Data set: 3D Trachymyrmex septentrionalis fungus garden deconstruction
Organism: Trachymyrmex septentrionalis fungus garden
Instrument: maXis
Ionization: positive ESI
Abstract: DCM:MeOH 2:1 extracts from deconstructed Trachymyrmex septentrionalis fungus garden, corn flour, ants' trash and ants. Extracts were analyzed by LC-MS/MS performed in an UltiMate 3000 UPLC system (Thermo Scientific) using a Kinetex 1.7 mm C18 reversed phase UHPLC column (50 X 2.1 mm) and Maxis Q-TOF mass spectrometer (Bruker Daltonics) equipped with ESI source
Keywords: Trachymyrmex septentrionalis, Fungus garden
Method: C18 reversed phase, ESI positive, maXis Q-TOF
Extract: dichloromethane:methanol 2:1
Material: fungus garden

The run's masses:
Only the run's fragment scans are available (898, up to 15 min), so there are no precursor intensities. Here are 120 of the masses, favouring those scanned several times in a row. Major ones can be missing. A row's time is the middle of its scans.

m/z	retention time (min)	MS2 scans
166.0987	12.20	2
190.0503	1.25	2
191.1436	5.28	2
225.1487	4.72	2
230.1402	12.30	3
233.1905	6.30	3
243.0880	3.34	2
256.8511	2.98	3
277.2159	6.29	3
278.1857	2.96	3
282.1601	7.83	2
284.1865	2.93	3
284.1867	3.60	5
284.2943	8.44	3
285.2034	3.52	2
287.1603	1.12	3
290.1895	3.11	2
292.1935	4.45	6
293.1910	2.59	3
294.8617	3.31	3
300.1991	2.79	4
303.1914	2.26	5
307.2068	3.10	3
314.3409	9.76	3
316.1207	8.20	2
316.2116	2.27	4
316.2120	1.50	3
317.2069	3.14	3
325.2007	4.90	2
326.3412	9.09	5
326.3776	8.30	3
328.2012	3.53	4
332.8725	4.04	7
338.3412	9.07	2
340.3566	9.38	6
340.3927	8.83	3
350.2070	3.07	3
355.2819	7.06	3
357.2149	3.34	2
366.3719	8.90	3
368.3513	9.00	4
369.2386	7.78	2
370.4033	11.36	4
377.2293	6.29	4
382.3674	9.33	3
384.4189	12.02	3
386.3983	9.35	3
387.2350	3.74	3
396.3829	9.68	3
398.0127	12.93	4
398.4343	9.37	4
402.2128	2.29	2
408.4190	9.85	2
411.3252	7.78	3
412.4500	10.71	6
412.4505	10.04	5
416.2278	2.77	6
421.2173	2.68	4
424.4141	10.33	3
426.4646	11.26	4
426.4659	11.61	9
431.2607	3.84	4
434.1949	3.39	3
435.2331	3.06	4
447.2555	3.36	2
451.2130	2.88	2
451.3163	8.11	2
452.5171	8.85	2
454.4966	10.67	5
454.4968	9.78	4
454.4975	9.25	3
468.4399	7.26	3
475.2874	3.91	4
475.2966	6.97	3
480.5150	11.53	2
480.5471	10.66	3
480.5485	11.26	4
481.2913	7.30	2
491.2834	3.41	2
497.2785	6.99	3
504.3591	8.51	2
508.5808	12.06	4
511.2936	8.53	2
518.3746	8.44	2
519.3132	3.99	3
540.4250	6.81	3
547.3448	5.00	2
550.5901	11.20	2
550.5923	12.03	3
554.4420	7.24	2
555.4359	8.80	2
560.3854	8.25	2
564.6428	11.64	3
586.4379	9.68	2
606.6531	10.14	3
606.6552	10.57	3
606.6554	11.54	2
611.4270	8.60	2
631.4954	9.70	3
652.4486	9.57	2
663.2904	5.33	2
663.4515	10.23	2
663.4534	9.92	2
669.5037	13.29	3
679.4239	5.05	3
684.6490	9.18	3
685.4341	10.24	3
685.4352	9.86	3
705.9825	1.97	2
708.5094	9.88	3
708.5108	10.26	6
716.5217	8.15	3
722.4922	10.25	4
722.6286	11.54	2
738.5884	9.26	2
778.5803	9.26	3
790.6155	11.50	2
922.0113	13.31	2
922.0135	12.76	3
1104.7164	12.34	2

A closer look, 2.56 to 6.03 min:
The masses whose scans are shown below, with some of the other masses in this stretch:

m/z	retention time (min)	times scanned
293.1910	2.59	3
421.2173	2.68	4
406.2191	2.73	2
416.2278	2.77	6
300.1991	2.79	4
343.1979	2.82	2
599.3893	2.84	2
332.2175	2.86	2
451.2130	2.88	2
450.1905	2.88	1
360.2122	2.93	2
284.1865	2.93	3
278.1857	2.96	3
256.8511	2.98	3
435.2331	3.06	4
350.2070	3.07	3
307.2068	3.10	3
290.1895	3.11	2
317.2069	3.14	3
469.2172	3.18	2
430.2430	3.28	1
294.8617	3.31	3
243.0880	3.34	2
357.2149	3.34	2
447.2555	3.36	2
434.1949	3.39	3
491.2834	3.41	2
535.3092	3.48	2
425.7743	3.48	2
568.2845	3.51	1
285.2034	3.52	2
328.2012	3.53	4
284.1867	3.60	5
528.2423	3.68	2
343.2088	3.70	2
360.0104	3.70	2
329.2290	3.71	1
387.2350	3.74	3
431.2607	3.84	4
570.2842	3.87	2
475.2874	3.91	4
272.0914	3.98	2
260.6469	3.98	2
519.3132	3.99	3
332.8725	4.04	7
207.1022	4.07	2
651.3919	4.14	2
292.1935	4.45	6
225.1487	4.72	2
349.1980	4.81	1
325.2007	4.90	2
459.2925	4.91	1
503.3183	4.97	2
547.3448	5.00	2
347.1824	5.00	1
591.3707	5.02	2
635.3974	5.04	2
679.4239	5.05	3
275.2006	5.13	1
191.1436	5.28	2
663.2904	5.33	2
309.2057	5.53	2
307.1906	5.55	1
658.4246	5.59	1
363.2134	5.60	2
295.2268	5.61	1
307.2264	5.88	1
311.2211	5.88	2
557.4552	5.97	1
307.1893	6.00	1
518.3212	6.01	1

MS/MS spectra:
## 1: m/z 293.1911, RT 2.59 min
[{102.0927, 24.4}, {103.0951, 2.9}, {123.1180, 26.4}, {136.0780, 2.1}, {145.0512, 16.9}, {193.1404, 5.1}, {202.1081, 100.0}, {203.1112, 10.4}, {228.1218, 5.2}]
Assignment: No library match. No confident formula. Fragments with one fitting formula: 123.1180 C9H15+, 102.0927 C5H12NO+.

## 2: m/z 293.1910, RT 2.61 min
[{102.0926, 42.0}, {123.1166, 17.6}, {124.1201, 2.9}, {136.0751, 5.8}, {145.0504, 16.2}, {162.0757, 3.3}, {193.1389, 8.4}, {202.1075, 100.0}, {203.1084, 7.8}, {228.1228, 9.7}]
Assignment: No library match. No confident formula. Fragments with one fitting formula: 123.1166 C9H15+, 102.0926 C5H12NO+.

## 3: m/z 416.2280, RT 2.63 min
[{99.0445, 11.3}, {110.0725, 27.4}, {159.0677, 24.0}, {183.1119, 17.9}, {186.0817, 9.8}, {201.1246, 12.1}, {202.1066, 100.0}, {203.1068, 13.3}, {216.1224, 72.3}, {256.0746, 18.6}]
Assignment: Composition C20H34NO8+; not identified further. A better scan would help confirm this.

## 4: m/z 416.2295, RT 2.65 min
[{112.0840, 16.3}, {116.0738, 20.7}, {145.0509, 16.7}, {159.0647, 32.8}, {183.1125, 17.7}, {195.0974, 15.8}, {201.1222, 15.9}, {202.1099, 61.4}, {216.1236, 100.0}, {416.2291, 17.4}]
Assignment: Ion formula probably C20H34NO8+. A better scan would help confirm this. Much of the strong signal is not assigned to this ion.

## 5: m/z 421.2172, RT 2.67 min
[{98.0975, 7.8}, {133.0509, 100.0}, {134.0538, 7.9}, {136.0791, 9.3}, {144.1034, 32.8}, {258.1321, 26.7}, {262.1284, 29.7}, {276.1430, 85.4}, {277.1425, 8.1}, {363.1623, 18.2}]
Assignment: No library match. No confident formula. Fragments with one fitting formula: 144.1034 C7H14NO2+, 98.0975 C6H12N+.

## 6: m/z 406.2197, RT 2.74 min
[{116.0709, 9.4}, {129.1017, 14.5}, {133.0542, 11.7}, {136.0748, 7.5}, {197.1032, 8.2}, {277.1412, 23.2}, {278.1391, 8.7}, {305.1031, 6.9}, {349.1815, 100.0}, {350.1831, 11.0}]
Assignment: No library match. No confident formula. Fragments with one fitting formula: 116.0709 C5H10NO2+.

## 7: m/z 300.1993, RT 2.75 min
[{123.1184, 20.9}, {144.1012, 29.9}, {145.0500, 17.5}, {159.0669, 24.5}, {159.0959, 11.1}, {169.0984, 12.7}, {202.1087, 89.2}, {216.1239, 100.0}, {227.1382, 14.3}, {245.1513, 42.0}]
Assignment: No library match. No confident formula.

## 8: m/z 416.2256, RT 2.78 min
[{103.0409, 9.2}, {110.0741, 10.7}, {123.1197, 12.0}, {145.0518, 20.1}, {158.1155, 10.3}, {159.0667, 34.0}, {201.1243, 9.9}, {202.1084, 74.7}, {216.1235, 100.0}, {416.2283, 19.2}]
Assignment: Ion C20H34NO8+, likely [M+H]+ of C20H33NO8; structure open. A better scan would help confirm this.
Ranked candidates for C20H33NO8 [M+H]+: COC(=O)CCC(=O)OCCN1C(C)(C)CC(OC(=O)CCC(=O)O)CC1(C)C (in silico), p=0.16; not listed, p=0.84
Peaks: m/z 416.2283 C20H34NO8+ precursor; m/z 216.1235 C10H18NO4+; m/z 202.1084 C9H16NO4+; m/z 159.0667 C7H11O4+; m/z 145.0518 C9H7NO+•

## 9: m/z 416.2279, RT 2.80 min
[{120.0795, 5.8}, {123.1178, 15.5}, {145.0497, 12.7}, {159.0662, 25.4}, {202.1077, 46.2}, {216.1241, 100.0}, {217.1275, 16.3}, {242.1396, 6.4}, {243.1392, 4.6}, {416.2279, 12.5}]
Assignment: Ion C20H34NO8+, likely [M+H]+ of C20H33NO8; structure open.
Ranked candidates for C20H33NO8 [M+H]+: COC(=O)CCC(=O)OCCN1C(C)(C)CC(OC(=O)CCC(=O)O)CC1(C)C (in silico), p=0.17; not listed, p=0.83
Peaks: m/z 416.2279 C20H34NO8+ precursor; m/z 242.1396 C12H20NO4+; m/z 216.1241 C10H18NO4+; m/z 202.1077 C9H16NO4+; m/z 159.0662 C7H11O4+; m/z 145.0497 C6H9O4+; m/z 123.1178 C9H15+

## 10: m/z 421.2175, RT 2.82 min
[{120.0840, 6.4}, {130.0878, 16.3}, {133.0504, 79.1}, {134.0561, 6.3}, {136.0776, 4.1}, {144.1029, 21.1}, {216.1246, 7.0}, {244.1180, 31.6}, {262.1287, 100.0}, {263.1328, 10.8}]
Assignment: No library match. No confident formula. Fragments with one fitting formula: 144.1029 C7H14NO2+, 130.0878 C6H12NO2+.

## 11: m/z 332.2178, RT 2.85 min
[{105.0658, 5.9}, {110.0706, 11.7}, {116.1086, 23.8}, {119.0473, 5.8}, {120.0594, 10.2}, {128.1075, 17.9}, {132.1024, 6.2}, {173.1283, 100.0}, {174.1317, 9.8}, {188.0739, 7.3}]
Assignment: Ion C15H30N3O5+, likely [M+H]+ of C15H29N3O5; structure open.
Ranked candidates for C15H29N3O5 [M+H]+: Ser-Ile-Ile, CCC(C)C(NC(=O)C(NC(=O)C(N)CO)C(C)CC)C(=O)O, p=0.14; Ser-Leu-Leu, CC(C)CC(NC(=O)C(CC(C)C)NC(=O)C(N)CO)C(=O)O, p=0.13; Thr-Val-Leu, CC(C)CC(NC(=O)C(NC(=O)C(N)C(C)O)C(C)C)C(=O)O, p=0.11; Ser-Ile-Leu, CCC(C)C(NC(=O)C(N)CO)C(=O)NC(CC(C)C)C(=O)O, p=0.10; Ser-Leu-Ile, CCC(C)C(NC(=O)C(CC(C)C)NC(=O)C(N)CO)C(=O)O, p=0.07; not listed, p=0.45
Peaks: m/z 173.1283 C8H17N2O2+; m/z 132.1024 C6H14NO2+; m/z 128.1075 C7H14NO+; m/z 110.0706 C5H8N3+; m/z 105.0658 C3H9N2O2+

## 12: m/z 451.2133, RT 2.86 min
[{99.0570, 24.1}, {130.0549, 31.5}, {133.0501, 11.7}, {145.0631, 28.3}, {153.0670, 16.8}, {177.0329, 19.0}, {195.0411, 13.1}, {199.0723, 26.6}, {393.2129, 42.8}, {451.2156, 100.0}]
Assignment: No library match. No confident formula.

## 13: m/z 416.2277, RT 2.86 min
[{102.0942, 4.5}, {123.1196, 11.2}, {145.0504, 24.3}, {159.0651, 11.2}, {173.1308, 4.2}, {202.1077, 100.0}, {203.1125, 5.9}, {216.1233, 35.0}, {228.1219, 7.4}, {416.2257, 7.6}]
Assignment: Ion C20H34NO8+, likely [M+H]+ of C20H33NO8; structure open. A better scan would help confirm this.
Ranked candidates for C20H33NO8 [M+H]+: COC(=O)CCC(=O)OC1CC(C)(C)N(CCOC(=O)CCC(=O)O)C(C)(C)C1 (in silico), p=0.17; not listed, p=0.83
Peaks: m/z 416.2257 C20H34NO8+ precursor; m/z 216.1233 C10H18NO4+; m/z 202.1077 C9H16NO4+; m/z 159.0651 C7H11O4+; m/z 145.0504 C6H9O4+

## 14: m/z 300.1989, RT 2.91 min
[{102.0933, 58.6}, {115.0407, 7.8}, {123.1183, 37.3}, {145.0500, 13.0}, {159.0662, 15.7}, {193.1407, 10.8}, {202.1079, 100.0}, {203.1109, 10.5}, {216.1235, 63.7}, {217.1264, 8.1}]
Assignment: Likely magnesium adduct ion: MgC12H31NO4Na+.

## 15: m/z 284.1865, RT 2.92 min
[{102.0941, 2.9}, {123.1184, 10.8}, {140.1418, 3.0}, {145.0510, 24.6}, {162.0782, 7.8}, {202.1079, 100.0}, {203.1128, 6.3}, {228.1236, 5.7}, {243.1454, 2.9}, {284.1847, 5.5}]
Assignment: Ion formula probably C15H26NO4+. A better scan would help confirm this.
Peaks: m/z 284.1847 C15H26NO4+ precursor; m/z 228.1236 C11H18NO4+ (loss of C4H8); m/z 202.1079 C9H16NO4+ (loss of C6H10); m/z 145.0510 C6H9O4+

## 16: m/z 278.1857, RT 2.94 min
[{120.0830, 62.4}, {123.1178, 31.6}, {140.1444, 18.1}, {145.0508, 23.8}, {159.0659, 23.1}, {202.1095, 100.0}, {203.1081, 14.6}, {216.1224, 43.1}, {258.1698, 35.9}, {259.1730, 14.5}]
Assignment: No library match. No confident formula. Fragments with one fitting formula: 140.1444 C9H18N+, 123.1178 C9H15+.

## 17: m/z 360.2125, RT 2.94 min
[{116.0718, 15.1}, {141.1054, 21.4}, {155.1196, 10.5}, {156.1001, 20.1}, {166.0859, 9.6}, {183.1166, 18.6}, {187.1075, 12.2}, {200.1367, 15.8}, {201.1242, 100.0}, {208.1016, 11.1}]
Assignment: Ion formula probably C16H30N3O6+. A better scan would help confirm this.
Peaks: m/z 201.1242 C9H17N2O3+; m/z 187.1075 C8H15N2O3+; m/z 183.1166 C14H15+; m/z 166.0859 C9H12NO2+; m/z 116.0718 C5H10NO2+

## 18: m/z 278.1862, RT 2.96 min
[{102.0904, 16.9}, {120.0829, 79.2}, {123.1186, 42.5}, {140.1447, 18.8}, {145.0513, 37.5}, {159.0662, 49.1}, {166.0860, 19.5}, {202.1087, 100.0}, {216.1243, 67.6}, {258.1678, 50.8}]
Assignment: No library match. No confident formula. Fragments with one fitting formula: 140.1447 C9H18N+.

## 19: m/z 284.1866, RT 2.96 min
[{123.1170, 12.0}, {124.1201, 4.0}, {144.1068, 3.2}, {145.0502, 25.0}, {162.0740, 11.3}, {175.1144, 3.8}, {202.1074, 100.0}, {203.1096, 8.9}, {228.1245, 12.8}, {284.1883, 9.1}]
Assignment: Ion formula probably C15H26NO4+. A better scan would help confirm this.
Peaks: m/z 284.1883 C15H26NO4+ precursor; m/z 228.1245 C11H18NO4+ (loss of C4H8); m/z 202.1074 C9H16NO4+ (loss of C6H10); m/z 145.0502 C6H9O4+; m/z 123.1170 C9H15+

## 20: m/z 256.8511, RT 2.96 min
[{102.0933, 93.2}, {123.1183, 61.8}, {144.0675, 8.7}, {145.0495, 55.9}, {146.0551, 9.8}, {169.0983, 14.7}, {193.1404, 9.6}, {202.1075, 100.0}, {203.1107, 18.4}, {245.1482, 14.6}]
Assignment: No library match. No confident formula.

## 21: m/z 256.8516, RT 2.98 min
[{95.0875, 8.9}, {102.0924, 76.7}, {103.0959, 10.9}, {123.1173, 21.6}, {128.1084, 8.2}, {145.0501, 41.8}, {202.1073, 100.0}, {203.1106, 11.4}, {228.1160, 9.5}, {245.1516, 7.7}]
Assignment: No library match. No confident formula.

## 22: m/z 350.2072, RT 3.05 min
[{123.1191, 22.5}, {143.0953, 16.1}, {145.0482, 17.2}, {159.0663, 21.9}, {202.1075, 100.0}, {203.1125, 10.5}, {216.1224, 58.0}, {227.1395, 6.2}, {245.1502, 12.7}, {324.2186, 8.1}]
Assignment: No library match. Formula candidates: C18H28N3O4+ 0.37.

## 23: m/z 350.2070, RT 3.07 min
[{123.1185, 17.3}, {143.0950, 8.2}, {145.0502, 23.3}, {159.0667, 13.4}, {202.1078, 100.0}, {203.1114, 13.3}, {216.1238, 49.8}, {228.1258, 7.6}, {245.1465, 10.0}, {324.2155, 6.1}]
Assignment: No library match. Formula candidates: C18H28N3O4+ 0.30.

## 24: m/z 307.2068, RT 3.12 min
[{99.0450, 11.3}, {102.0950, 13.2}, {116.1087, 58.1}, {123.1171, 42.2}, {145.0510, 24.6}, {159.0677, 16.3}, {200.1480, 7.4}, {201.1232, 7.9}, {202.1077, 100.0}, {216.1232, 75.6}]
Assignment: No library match. No confident formula. Fragments with one fitting formula: 123.1171 C9H15+, 99.0450 C5H7O2+.

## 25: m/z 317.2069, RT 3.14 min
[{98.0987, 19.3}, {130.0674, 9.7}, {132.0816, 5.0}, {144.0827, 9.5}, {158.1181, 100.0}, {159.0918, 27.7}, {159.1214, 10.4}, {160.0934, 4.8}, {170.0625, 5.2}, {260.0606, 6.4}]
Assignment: Ion C15H29N2O5+, likely [M+H]+ of C15H28N2O5; structure open. Class: Carboxylic acids and derivatives.
Peaks: m/z 159.0918 C10H11N2+; m/z 158.1181 C8H16NO2+; m/z 132.0816 C9H10N+

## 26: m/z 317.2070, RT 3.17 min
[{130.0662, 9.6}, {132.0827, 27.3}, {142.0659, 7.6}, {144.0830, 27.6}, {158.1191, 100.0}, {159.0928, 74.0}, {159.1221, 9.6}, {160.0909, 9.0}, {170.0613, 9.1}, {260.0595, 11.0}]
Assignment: Ion C15H29N2O5+, likely [M+H]+ of C15H28N2O5; structure open. Class: Carboxylic acids and derivatives.
Peaks: m/z 170.0613 C11H8NO+; m/z 159.0928 C10H11N2+; m/z 158.1191 C8H16NO2+; m/z 142.0659 C10H8N+; m/z 130.0662 C9H8N+

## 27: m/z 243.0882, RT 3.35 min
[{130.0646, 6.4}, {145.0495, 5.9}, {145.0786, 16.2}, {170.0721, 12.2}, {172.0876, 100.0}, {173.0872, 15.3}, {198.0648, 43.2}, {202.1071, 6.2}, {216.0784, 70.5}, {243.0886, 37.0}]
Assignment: Level 2: lumichrome | C12H10N4O2 | [M+H]+ | Cc1cc2nc3[nH]c(=O)[nH]c(=O)c3nc2cc1C. (Organoheterocyclic compounds / Pteridines and derivatives).
Peaks: m/z 243.0886 C12H11N4O2+ precursor; m/z 216.0784 C11H10N3O2+ (loss of HCN); m/z 172.0876 C10H10N3+ (loss of C2HNO2); m/z 170.0721 C10H8N3+ (loss of C2H3NO2); m/z 130.0646 C9H8N+

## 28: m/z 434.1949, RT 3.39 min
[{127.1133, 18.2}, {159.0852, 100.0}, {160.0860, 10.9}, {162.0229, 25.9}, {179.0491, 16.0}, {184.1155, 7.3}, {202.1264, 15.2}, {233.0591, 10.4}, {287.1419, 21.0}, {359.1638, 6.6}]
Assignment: Ion C18H32N3O7S+, likely [M+H]+ of C18H31N3O7S; structure open. Class: Carboxylic acids and derivatives.
Ranked candidates for C18H31N3O7S [M+H]+: CCCCCC(=O)CCSCC(NC(=O)CCC(N)C(=O)O)C(=O)NCC(=O)O (in silico), p=0.21; not listed, p=0.79
Peaks: m/z 359.1638 C16H27N2O5S+ (loss of C2H5NO2); m/z 202.1264 C10H20NOS+; m/z 184.1155 C10H18NS+; m/z 162.0229 C5H8NO3S+; m/z 159.0852 C8H15OS+; m/z 127.1133 C8H15O+

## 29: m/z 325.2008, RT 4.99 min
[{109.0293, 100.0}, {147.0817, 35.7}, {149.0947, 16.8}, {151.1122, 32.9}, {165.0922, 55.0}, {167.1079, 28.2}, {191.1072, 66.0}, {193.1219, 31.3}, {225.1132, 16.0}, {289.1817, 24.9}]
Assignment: Composition C18H29O5+; not identified further.
Peaks: m/z 289.1817 C18H25O3+ (loss of 2 H2O); m/z 225.1132 C12H17O4+; m/z 193.1219 C12H17O2+; m/z 191.1072 C12H15O2+; m/z 167.1079 C10H15O2+; m/z 165.0922 C10H13O2+; m/z 151.1122 C10H15O+; m/z 147.0817 C10H11O+; m/z 109.0293 C6H5O2+

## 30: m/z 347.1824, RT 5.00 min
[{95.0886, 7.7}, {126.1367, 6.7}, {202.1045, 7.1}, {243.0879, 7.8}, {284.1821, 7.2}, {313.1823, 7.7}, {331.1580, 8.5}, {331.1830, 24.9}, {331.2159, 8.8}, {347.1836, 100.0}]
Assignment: Ion formula probably C18H28NaO5+. A better scan would help confirm this.

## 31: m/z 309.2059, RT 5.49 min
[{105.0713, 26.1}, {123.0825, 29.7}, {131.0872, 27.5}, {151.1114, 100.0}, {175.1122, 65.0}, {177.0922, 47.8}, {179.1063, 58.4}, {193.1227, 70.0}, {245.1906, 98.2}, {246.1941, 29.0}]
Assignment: Composition C18H29O4+; not identified further.
Peaks: m/z 245.1906 C17H25O+ (loss of CH2O2 + H2O); m/z 193.1227 C12H17O2+; m/z 179.1063 C11H15O2+; m/z 177.0922 C11H13O2+; m/z 175.1122 C12H15O+; m/z 151.1114 C10H15O+; m/z 105.0713 C8H9+

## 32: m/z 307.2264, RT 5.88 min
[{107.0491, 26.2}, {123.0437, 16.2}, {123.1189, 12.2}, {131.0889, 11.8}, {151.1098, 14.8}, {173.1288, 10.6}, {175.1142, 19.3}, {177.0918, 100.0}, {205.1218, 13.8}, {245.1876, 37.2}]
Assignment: Composition C19H31O3+; not identified further.
Peaks: m/z 205.1218 C13H17O2+; m/z 177.0918 C11H13O2+; m/z 123.0437 C7H7O2+; m/z 107.0491 C7H7O+

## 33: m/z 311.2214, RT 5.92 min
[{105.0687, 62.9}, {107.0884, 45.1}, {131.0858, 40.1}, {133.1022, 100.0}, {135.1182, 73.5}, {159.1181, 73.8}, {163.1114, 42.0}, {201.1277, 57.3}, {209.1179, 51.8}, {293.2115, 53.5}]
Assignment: Composition C18H31O4+; not identified further. A better scan would help confirm this.

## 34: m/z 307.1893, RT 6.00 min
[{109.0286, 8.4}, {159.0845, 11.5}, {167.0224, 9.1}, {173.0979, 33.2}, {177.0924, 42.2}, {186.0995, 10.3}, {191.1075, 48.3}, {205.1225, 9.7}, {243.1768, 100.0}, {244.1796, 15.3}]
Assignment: Composition C18H27O4+; not identified further.
Peaks: m/z 243.1768 C17H23O+ (loss of CH2O2 + H2O); m/z 205.1225 C13H17O2+; m/z 191.1075 C12H15O2+; m/z 177.0924 C11H13O2+; m/z 173.0979 C12H13O+; m/z 109.0286 C6H5O2+

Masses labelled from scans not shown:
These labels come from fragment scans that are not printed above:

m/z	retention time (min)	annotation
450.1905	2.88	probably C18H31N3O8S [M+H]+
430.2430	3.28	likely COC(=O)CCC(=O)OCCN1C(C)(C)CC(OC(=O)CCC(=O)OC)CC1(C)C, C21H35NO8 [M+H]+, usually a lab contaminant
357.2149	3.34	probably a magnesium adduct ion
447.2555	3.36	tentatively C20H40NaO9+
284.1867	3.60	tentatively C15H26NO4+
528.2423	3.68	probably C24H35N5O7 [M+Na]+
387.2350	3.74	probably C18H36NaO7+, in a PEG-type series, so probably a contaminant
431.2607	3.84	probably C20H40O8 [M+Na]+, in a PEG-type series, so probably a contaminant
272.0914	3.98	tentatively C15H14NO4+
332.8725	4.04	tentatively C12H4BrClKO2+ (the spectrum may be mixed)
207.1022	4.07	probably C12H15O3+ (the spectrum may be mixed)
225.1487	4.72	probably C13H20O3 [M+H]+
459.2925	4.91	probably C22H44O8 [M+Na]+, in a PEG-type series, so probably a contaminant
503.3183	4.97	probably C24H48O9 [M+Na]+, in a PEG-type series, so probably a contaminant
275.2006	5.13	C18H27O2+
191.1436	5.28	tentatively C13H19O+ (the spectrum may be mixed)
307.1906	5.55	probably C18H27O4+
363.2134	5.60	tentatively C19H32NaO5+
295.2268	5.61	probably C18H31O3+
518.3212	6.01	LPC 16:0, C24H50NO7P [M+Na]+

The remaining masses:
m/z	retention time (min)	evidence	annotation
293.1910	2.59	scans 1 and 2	unknown
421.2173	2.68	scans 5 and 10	unknown
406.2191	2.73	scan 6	unknown
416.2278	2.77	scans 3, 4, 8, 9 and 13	probably C20H33NO8 [M+H]+
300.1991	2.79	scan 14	probably a magnesium adduct ion
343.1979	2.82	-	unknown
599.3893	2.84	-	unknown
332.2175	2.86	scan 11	probably C15H29N3O5 [M+H]+
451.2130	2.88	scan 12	unknown
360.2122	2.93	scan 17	tentatively C16H30N3O6+
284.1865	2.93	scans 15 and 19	tentatively C15H26NO4+
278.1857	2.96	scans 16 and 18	unknown
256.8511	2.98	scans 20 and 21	unknown
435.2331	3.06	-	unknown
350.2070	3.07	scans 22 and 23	unknown
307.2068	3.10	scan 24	unknown
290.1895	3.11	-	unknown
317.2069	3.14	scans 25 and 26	probably C15H28N2O5 [M+H]+
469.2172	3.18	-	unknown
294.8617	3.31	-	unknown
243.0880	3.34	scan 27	putatively lumichrome, C12H10N4O2 [M+H]+
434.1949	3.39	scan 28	probably C18H31N3O7S [M+H]+
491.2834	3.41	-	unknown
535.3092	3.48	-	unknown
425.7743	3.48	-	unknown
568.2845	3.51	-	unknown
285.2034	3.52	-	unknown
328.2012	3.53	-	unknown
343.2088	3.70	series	likely an ethoxylated polymer, one of a series with steps of C2H4O
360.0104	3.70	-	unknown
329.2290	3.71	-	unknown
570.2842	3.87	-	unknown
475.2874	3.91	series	likely an ethoxylated polymer, one of a series with steps of C2H4O
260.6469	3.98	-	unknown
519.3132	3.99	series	likely an ethoxylated polymer, one of a series with steps of C2H4O
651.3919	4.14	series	likely an ethoxylated polymer, one of a series with steps of C2H4O
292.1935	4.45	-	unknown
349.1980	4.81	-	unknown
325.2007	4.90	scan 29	C18H29O5+
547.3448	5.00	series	likely an ethoxylated polymer, one of a series with steps of C2H4O
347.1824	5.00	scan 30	tentatively C18H28NaO5+
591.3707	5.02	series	likely an ethoxylated polymer, one of a series with steps of C2H4O
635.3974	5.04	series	likely an ethoxylated polymer, one of a series with steps of C2H4O
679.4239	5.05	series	likely an ethoxylated polymer, one of a series with steps of C2H4O
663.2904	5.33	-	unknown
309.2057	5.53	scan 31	C18H29O4+
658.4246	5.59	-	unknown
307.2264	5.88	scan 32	C19H31O3+
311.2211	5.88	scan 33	probably C18H31O4+
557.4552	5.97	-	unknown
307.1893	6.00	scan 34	C18H27O4+